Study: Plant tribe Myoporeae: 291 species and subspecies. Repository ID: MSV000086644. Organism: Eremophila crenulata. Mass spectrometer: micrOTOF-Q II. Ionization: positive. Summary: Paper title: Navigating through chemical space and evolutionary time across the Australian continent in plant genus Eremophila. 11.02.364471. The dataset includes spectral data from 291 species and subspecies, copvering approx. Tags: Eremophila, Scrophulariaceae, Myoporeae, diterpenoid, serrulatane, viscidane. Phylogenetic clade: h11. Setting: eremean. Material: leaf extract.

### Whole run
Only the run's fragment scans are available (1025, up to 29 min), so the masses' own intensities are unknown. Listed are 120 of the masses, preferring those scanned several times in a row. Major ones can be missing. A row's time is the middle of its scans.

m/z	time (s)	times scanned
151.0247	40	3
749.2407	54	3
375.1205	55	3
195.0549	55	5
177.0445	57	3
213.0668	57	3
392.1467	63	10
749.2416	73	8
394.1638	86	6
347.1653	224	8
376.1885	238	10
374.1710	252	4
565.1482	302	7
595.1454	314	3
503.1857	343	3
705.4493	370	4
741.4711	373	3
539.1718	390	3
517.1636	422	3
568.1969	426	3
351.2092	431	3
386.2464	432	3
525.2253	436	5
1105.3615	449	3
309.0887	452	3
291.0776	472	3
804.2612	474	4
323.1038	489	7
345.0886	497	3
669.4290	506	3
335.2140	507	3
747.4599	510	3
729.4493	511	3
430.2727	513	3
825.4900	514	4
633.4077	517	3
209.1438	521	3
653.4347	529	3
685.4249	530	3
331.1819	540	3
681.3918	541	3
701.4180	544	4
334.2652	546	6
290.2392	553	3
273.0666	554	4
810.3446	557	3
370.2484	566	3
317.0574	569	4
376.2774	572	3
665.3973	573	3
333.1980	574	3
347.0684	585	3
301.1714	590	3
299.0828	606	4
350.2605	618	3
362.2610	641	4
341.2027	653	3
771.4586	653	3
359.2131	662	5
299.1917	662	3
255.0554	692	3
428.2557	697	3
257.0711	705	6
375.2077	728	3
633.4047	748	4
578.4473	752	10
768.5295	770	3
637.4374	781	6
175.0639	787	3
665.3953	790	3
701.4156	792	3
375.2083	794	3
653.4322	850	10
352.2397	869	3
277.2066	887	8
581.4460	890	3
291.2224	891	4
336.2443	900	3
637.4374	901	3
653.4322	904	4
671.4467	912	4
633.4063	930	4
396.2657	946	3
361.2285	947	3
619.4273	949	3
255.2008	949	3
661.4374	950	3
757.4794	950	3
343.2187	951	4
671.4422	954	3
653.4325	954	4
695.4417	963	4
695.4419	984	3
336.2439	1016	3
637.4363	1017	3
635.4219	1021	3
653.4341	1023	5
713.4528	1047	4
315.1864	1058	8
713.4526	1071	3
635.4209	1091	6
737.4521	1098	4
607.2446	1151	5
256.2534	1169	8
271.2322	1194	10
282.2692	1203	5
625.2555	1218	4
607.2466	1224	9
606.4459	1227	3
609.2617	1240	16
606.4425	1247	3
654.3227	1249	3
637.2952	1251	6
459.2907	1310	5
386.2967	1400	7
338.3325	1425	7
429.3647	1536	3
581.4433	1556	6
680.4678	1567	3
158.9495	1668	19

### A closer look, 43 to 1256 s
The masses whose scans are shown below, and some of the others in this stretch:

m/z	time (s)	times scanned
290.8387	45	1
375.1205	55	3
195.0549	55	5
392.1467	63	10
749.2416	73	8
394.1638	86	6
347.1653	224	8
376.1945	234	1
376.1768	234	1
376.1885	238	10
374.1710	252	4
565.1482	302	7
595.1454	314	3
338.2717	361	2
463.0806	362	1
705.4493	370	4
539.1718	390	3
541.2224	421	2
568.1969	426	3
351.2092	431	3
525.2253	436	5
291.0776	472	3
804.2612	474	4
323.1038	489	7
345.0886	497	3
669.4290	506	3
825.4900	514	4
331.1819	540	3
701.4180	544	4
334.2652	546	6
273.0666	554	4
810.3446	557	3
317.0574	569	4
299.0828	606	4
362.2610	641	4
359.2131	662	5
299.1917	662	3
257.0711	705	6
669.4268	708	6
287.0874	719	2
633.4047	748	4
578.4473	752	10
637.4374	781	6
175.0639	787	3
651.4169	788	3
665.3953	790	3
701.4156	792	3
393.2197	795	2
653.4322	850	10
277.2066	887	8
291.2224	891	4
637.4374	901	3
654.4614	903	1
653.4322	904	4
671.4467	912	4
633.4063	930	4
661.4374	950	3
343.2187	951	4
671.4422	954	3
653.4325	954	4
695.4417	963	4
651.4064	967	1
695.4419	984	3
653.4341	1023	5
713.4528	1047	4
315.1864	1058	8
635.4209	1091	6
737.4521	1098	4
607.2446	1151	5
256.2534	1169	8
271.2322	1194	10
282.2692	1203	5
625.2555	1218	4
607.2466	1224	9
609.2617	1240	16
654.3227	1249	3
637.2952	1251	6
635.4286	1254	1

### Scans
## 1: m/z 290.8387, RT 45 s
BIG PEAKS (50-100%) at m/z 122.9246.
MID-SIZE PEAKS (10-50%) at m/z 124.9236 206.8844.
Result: Likely inorganic or metal-containing ion. Estimated probability 0.80.

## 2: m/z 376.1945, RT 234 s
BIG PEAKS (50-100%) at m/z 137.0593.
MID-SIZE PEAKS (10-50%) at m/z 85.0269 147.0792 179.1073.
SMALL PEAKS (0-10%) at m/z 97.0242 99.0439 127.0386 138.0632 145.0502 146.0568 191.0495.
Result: [M+NH4]+ of C17H26O8; a weak lead is COc1cc(CCC(C)O)ccc1OC1OC(CO)C(O)C(O)C1O or something close to it. This scan alone may not settle the call. Estimated probability 0.52.
Structure candidates for C17H26O8 [M+NH4]+, most likely first: COc1cc(CCC(C)O)ccc1OC1OC(CO)C(O)C(O)C1O 31% | not listed 69%
Fragment ions: 179.1073: C11H15O2+ (loss of C6H15NO6) | 147.0792: C10H11O+ | 145.0502: C6H9O4+ | 137.0593: C8H9O2+ | 127.0386: C6H7O3+ | 99.0439: C5H7O2+ | 85.0269: C4H5O2+

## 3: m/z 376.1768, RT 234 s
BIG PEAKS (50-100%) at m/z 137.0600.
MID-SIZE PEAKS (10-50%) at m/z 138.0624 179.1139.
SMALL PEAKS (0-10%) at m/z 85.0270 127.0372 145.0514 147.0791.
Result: Ion formula probably C20H26NO6+. Estimated probability 0.84.
Fragment ions: 147.0791: C10H11O+ | 137.0600: C8H9O2+ | 127.0372: C6H7O3+ | 85.0270: C4H5O2+

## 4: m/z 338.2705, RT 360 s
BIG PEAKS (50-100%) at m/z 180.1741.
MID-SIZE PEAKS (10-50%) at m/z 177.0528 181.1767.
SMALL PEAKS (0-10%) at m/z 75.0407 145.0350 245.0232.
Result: Ion formula probably C20H36NO3+. This scan alone may not settle the call. Estimated probability 0.72.
Fragment ions: 180.1741: C12H22N+ (loss of C8H14O3)

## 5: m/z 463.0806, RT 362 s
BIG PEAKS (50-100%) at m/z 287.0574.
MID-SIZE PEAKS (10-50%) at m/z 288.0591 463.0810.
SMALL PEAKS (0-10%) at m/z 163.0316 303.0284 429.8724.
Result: Ion formula probably C21H19O12+. This scan alone may not settle the call. Estimated probability 0.81.
Structure candidates, most likely first: O=C(O)C1OC(Oc2cc3c(O)cc(O)cc3[o+]c2-c2ccc(O)c(O)c2)C(O)C(O)C1O as [M]+ 7% | O=C(O)C1OC(Oc2cc(O)c3cc(O)c(-c4ccc(O)c(O)c4)[o+]c3c2)C(O)C(O)C1O as [M]+ 4% | Luteolin 7-glucuronide, O=C(O)C1OC(Oc2cc(O)c3c(=O)cc(-c4ccc(O)c(O)c4)oc3c2)C(O)C(O)C1O as [M+H]+ 3% | not listed 86%
Fragment ions: 287.0574: C15H11O6+ (loss of C6H8O6)

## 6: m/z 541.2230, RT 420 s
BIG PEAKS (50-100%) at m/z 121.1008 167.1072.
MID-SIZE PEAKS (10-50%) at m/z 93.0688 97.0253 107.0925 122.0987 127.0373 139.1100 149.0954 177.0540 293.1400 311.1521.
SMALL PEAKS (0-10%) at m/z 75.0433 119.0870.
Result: Ion formula probably C26H37O12+. This scan alone may not settle the call. Estimated probability 0.73.
Fragment ions: 311.1521: C16H23O6+ | 293.1400: C16H21O5+ | 177.0540: C10H9O3+ | 167.1072: C10H15O2+ | 149.0954: C10H13O+ | 139.1100: C9H15O+ | 127.0373: C6H7O3+ | 121.1008: C9H13+ | 119.0870: C9H11+ | 93.0688: C7H9+ | 75.0433: C3H7O2+

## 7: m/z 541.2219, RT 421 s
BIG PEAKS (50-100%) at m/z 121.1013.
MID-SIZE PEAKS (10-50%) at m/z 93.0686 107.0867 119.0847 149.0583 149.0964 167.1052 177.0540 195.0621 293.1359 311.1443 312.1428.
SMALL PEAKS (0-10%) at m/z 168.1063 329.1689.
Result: Ion formula probably C26H37O12+. This scan alone may not settle the call. Estimated probability 0.74.
Fragment ions: 293.1359: C16H21O5+ | 177.0540: C10H9O3+ | 167.1052: C10H15O2+ | 149.0964: C10H13O+ | 149.0583: C9H9O2+ | 121.1013: C9H13+ | 119.0847: C9H11+ | 107.0867: C8H11+ | 93.0686: C7H9+

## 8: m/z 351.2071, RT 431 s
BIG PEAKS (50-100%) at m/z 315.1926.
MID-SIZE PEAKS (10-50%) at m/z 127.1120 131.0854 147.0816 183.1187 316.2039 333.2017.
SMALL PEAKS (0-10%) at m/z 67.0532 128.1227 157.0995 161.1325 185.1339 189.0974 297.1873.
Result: Ion formula probably C22H27N2O2+. Much of the strong signal is not assigned to this ion.

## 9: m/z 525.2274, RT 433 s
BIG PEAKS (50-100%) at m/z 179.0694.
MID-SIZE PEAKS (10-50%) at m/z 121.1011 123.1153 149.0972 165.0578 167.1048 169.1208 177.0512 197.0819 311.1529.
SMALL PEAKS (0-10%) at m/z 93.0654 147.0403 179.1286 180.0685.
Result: Ion formula probably C26H37O11+. This scan alone may not settle the call. Estimated probability 0.61.
Fragment ions: 197.0819: C10H13O4+ | 179.1286: C8H19O4+ | 179.0694: C10H11O3+ | 169.1208: C10H17O2+ | 167.1048: C10H15O2+ | 149.0972: C10H13O+ | 123.1153: C9H15+ | 121.1011: C9H13+

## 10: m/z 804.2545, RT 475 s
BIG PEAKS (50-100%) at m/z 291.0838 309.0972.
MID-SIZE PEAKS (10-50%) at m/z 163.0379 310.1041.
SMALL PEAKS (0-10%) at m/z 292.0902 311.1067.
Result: Ion formula probably C34H46NO21+. This scan alone may not settle the call. Estimated probability 0.76.
Fragment ions: 309.0972: C15H17O7+ | 292.0902: C7H18NO11+ | 291.0838: C15H15O6+ | 163.0379: C9H7O3+

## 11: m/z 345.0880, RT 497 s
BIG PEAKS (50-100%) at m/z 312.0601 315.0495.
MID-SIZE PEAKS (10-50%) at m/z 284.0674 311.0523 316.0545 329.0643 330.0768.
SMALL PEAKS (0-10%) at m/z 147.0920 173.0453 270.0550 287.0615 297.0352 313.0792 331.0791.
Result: Likely metal adduct ion. Estimated probability 0.66.

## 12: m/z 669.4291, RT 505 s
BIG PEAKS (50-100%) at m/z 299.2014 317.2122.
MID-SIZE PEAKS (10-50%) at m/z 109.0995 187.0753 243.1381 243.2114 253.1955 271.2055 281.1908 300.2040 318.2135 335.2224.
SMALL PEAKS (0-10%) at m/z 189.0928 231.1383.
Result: Ion formula C40H61O8+; adduct and structure open. This scan alone may not settle the call. Estimated probability 0.93.
Fragment ions: 335.2224: C20H31O4+ | 317.2122: C20H29O3+ | 299.2014: C20H27O2+ | 281.1908: C20H25O+ | 271.2055: C19H27O+ | 253.1955: C19H25+ | 243.2114: C18H27+ | 243.1381: C16H19O2+ | 231.1383: C15H19O2+ | 189.0928: C12H13O2+ | 187.0753: C12H11O2+ | 109.0995: C8H13+

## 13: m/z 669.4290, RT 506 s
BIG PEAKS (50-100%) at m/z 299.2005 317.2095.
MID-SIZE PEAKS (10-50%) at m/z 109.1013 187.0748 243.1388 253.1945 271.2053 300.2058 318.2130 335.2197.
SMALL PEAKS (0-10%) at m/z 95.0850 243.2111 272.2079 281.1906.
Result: Ion formula C40H61O8+; adduct and structure open. This scan alone may not settle the call. Estimated probability 0.93.
Fragment ions: 335.2197: C20H31O4+ | 317.2095: C20H29O3+ | 299.2005: C20H27O2+ | 281.1906: C20H25O+ | 271.2053: C19H27O+ | 253.1945: C19H25+ | 243.2111: C18H27+ | 243.1388: C16H19O2+ | 187.0748: C12H11O2+ | 109.1013: C8H13+ | 95.0850: C7H11+

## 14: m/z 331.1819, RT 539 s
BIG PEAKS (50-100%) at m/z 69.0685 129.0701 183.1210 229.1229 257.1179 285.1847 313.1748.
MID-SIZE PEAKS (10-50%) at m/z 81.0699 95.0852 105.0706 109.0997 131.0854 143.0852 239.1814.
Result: Likely calcium adduct ion: CaC18H29NO2+. Estimated probability 0.50.

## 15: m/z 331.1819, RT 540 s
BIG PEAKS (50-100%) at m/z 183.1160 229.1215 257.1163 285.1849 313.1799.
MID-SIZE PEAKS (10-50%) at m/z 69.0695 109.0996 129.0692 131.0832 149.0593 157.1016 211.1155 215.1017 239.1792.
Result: Likely calcium adduct ion: CaC18H29NO2+. Estimated probability 0.50.

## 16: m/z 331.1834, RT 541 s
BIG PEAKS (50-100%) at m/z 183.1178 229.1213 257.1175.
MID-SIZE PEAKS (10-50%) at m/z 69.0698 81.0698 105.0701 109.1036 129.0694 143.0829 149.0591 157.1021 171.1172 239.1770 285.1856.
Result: Likely calcium adduct ion: CaC18H29NO2+. Estimated probability 0.50.

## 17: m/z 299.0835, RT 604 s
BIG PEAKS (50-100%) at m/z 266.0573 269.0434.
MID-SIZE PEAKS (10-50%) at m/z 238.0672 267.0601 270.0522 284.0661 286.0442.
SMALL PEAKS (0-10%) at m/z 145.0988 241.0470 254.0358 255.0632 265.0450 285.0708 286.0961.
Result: Likely metal adduct ion. Estimated probability 0.67.

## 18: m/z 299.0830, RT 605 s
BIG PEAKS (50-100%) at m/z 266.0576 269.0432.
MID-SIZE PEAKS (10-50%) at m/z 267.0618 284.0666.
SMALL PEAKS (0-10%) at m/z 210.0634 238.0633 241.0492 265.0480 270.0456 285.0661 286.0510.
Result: Likely metal adduct ion. Estimated probability 0.67.

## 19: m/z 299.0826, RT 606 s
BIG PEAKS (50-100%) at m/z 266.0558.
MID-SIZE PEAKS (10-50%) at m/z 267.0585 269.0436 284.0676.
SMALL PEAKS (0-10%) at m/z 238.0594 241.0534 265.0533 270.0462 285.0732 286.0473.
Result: Likely metal adduct ion. Estimated probability 0.67.

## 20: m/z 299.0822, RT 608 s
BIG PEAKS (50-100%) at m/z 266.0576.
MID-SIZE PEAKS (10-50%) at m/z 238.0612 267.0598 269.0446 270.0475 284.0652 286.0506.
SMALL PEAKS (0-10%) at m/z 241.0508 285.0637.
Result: Likely metal adduct ion. Estimated probability 0.67.

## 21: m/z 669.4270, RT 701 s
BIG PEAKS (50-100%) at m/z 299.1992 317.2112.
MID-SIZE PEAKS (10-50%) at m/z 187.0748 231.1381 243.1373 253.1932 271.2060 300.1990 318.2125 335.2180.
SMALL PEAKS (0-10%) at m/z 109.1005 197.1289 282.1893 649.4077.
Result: Ion formula probably C40H61O8+. This scan alone may not settle the call. Estimated probability 0.76.
Fragment ions: 335.2180: C20H31O4+ | 317.2112: C20H29O3+ | 299.1992: C20H27O2+ | 271.2060: C19H27O+ | 253.1932: C19H25+ | 243.1373: C16H19O2+ | 231.1381: C15H19O2+ | 187.0748: C12H11O2+ | 109.1005: C8H13+

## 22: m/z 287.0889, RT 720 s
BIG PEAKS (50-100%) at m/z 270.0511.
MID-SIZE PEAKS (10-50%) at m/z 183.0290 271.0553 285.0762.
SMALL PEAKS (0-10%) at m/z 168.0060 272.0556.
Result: Ion C16H15O5+, likely [M+H]+ of C16H14O5; structure open.

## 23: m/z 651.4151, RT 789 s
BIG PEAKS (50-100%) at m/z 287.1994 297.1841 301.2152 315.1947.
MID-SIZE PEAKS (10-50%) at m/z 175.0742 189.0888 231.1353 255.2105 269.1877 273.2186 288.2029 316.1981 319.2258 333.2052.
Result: Ion formula probably C36H59O10+. The call may need more than this one scan. Estimated probability 0.56.
Fragment ions: 333.2052: C20H29O4+ | 319.2258: C20H31O3+ | 315.1947: C20H27O3+ | 301.2152: C20H29O2+ | 297.1841: C20H25O2+ | 287.1994: C19H27O2+ | 273.2186: C19H29O+ | 269.1877: C19H25O+ | 255.2105: C19H27+ | 231.1353: C15H19O2+ | 189.0888: C12H13O2+ | 175.0742: C11H11O2+

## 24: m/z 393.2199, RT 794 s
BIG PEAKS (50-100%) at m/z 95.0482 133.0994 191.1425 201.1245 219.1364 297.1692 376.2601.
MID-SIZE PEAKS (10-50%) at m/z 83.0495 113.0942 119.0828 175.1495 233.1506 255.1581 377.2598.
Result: Ion formula probably C29H29O+. Possibly formed in the source. Much of the strong signal is not assigned to this ion.

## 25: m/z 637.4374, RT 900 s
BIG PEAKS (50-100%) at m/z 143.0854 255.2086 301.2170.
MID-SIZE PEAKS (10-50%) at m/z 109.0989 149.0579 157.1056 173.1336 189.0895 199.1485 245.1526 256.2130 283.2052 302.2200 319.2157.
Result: Ion formula probably C40H61O6+. This scan alone may not settle the call. Estimated probability 0.65.
Fragment ions: 301.2170: C20H29O2+ | 283.2052: C20H27O+ | 255.2086: C19H27+ | 245.1526: C16H21O2+ | 199.1485: C15H19+ | 189.0895: C12H13O2+ | 173.1336: C13H17+ | 149.0579: C9H9O2+ | 143.0854: C11H11+

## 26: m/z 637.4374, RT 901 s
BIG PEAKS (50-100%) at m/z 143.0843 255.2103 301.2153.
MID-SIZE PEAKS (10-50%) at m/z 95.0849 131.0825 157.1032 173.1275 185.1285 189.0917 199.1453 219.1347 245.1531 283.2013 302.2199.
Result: Ion formula probably C40H61O6+. This scan alone may not settle the call. Estimated probability 0.54.
Fragment ions: 301.2153: C20H29O2+ | 255.2103: C19H27+ | 245.1531: C16H21O2+ | 189.0917: C12H13O2+ | 143.0843: C11H11+ | 95.0849: C7H11+

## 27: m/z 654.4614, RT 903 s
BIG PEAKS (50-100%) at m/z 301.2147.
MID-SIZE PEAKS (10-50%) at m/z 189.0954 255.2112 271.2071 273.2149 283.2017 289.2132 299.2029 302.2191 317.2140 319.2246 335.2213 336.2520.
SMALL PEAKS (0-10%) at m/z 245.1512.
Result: Ion formula probably C36H64NO9+. Estimated probability 0.53.
Fragment ions: 336.2520: C20H34NO3+ | 335.2213: C20H31O4+ | 319.2246: C20H31O3+ | 301.2147: C20H29O2+ | 299.2029: C20H27O2+ | 289.2132: C19H29O2+ | 271.2071: C19H27O+ | 255.2112: C19H27+ | 245.1512: C16H21O2+

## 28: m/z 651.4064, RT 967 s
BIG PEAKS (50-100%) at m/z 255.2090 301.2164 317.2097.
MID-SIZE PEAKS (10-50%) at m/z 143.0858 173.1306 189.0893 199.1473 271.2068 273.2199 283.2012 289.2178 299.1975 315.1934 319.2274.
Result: Ion formula probably C36H59O10+. The call may need more than this one scan. Estimated probability 0.54.
Fragment ions: 319.2274: C20H31O3+ | 317.2097: C20H29O3+ | 315.1934: C20H27O3+ | 301.2164: C20H29O2+ | 299.1975: C20H27O2+ | 289.2178: C19H29O2+ | 273.2199: C19H29O+ | 271.2068: C19H27O+ | 255.2090: C19H27+ | 199.1473: C15H19+ | 189.0893: C12H13O2+ | 173.1306: C13H17+ | 143.0858: C11H11+

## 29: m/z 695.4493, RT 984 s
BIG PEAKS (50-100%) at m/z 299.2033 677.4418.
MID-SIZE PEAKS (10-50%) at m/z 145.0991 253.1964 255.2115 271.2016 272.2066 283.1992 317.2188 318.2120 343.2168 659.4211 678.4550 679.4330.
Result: Ion formula probably C40H64NaO8+. Estimated probability 0.53.
Fragment ions: 677.4418: C40H62NaO7+ (loss of H2O) | 299.2033: C20H27O2+ | 271.2016: C17H28NaO+ | 255.2115: C19H27+ | 253.1964: C19H25+

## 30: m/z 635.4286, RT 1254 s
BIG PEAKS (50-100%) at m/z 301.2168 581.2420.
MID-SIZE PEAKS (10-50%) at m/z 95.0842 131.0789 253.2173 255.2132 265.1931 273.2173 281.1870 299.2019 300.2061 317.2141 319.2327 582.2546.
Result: Ion formula probably C40H59O6+. Much of the strong signal is not assigned to this ion.

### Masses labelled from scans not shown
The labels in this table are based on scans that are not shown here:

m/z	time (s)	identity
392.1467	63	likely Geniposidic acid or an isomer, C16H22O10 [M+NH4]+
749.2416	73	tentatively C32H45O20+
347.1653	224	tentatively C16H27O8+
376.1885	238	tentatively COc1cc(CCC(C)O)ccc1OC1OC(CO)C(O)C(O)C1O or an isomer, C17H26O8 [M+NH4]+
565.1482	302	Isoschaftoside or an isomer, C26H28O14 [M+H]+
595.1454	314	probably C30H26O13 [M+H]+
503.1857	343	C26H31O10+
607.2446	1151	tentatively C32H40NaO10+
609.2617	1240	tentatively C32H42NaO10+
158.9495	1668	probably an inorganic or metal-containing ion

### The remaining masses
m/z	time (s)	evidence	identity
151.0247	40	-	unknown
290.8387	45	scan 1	probably an inorganic or metal-containing ion
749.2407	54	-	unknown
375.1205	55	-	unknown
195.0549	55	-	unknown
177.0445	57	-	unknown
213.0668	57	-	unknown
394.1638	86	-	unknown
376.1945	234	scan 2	tentatively COc1cc(CCC(C)O)ccc1OC1OC(CO)C(O)C(O)C1O or an isomer, C17H26O8 [M+NH4]+
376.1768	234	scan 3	tentatively C20H26NO6+
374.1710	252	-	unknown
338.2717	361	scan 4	tentatively C20H36NO3+
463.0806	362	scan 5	tentatively C21H19O12+
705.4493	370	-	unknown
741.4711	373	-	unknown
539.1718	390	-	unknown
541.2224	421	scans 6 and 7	tentatively C26H37O12+
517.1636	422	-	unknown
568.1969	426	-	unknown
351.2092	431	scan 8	tentatively C22H27N2O2+ (the spectrum may be mixed)
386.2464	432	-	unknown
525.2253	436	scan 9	tentatively C26H37O11+
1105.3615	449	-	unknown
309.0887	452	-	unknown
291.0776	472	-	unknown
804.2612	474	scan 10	tentatively C34H46NO21+
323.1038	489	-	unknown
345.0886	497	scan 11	probably a metal adduct ion
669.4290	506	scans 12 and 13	probably C40H61O8+
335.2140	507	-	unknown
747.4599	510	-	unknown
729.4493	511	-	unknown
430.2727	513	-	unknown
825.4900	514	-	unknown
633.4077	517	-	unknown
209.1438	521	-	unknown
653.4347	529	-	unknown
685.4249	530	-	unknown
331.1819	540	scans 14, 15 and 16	probably a calcium adduct ion
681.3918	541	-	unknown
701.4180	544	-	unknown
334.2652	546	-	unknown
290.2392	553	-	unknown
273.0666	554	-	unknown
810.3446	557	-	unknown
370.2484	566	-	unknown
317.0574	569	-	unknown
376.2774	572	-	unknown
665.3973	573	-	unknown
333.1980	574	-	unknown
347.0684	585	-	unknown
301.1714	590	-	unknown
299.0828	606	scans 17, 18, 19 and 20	probably a metal adduct ion
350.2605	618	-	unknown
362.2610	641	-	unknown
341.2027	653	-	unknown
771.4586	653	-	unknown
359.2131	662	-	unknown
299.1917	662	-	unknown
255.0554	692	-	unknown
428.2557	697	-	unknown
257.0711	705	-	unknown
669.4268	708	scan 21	tentatively C40H61O8+
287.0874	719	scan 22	probably C16H14O5 [M+H]+
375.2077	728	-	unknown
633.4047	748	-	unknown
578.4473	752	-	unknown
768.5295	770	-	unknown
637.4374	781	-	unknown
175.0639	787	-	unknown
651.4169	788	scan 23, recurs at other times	tentatively C36H59O10+ (perhaps background, or a peak's tail)
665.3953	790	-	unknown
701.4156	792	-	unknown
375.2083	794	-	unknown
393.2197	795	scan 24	tentatively C29H29O+ (the spectrum may be mixed)
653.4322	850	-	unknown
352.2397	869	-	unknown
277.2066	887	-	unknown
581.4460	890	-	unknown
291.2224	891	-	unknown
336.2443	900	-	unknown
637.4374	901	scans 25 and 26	tentatively C40H61O6+
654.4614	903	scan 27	tentatively C36H64NO9+
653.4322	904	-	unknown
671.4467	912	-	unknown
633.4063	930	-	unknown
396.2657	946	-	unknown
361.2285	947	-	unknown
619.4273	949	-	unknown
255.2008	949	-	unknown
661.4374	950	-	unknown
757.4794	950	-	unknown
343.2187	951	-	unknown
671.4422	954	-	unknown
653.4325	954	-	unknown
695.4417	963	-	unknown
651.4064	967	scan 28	tentatively C36H59O10+
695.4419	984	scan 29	tentatively C40H64NaO8+
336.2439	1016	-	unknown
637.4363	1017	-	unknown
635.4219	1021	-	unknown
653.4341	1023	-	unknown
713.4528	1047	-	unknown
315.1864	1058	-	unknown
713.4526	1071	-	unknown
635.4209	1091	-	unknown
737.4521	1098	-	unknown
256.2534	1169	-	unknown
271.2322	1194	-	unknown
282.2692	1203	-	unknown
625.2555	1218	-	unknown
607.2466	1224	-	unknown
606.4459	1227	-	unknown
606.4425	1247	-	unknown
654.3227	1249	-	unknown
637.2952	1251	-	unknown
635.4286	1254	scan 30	tentatively C40H59O6+ (the spectrum may be mixed)
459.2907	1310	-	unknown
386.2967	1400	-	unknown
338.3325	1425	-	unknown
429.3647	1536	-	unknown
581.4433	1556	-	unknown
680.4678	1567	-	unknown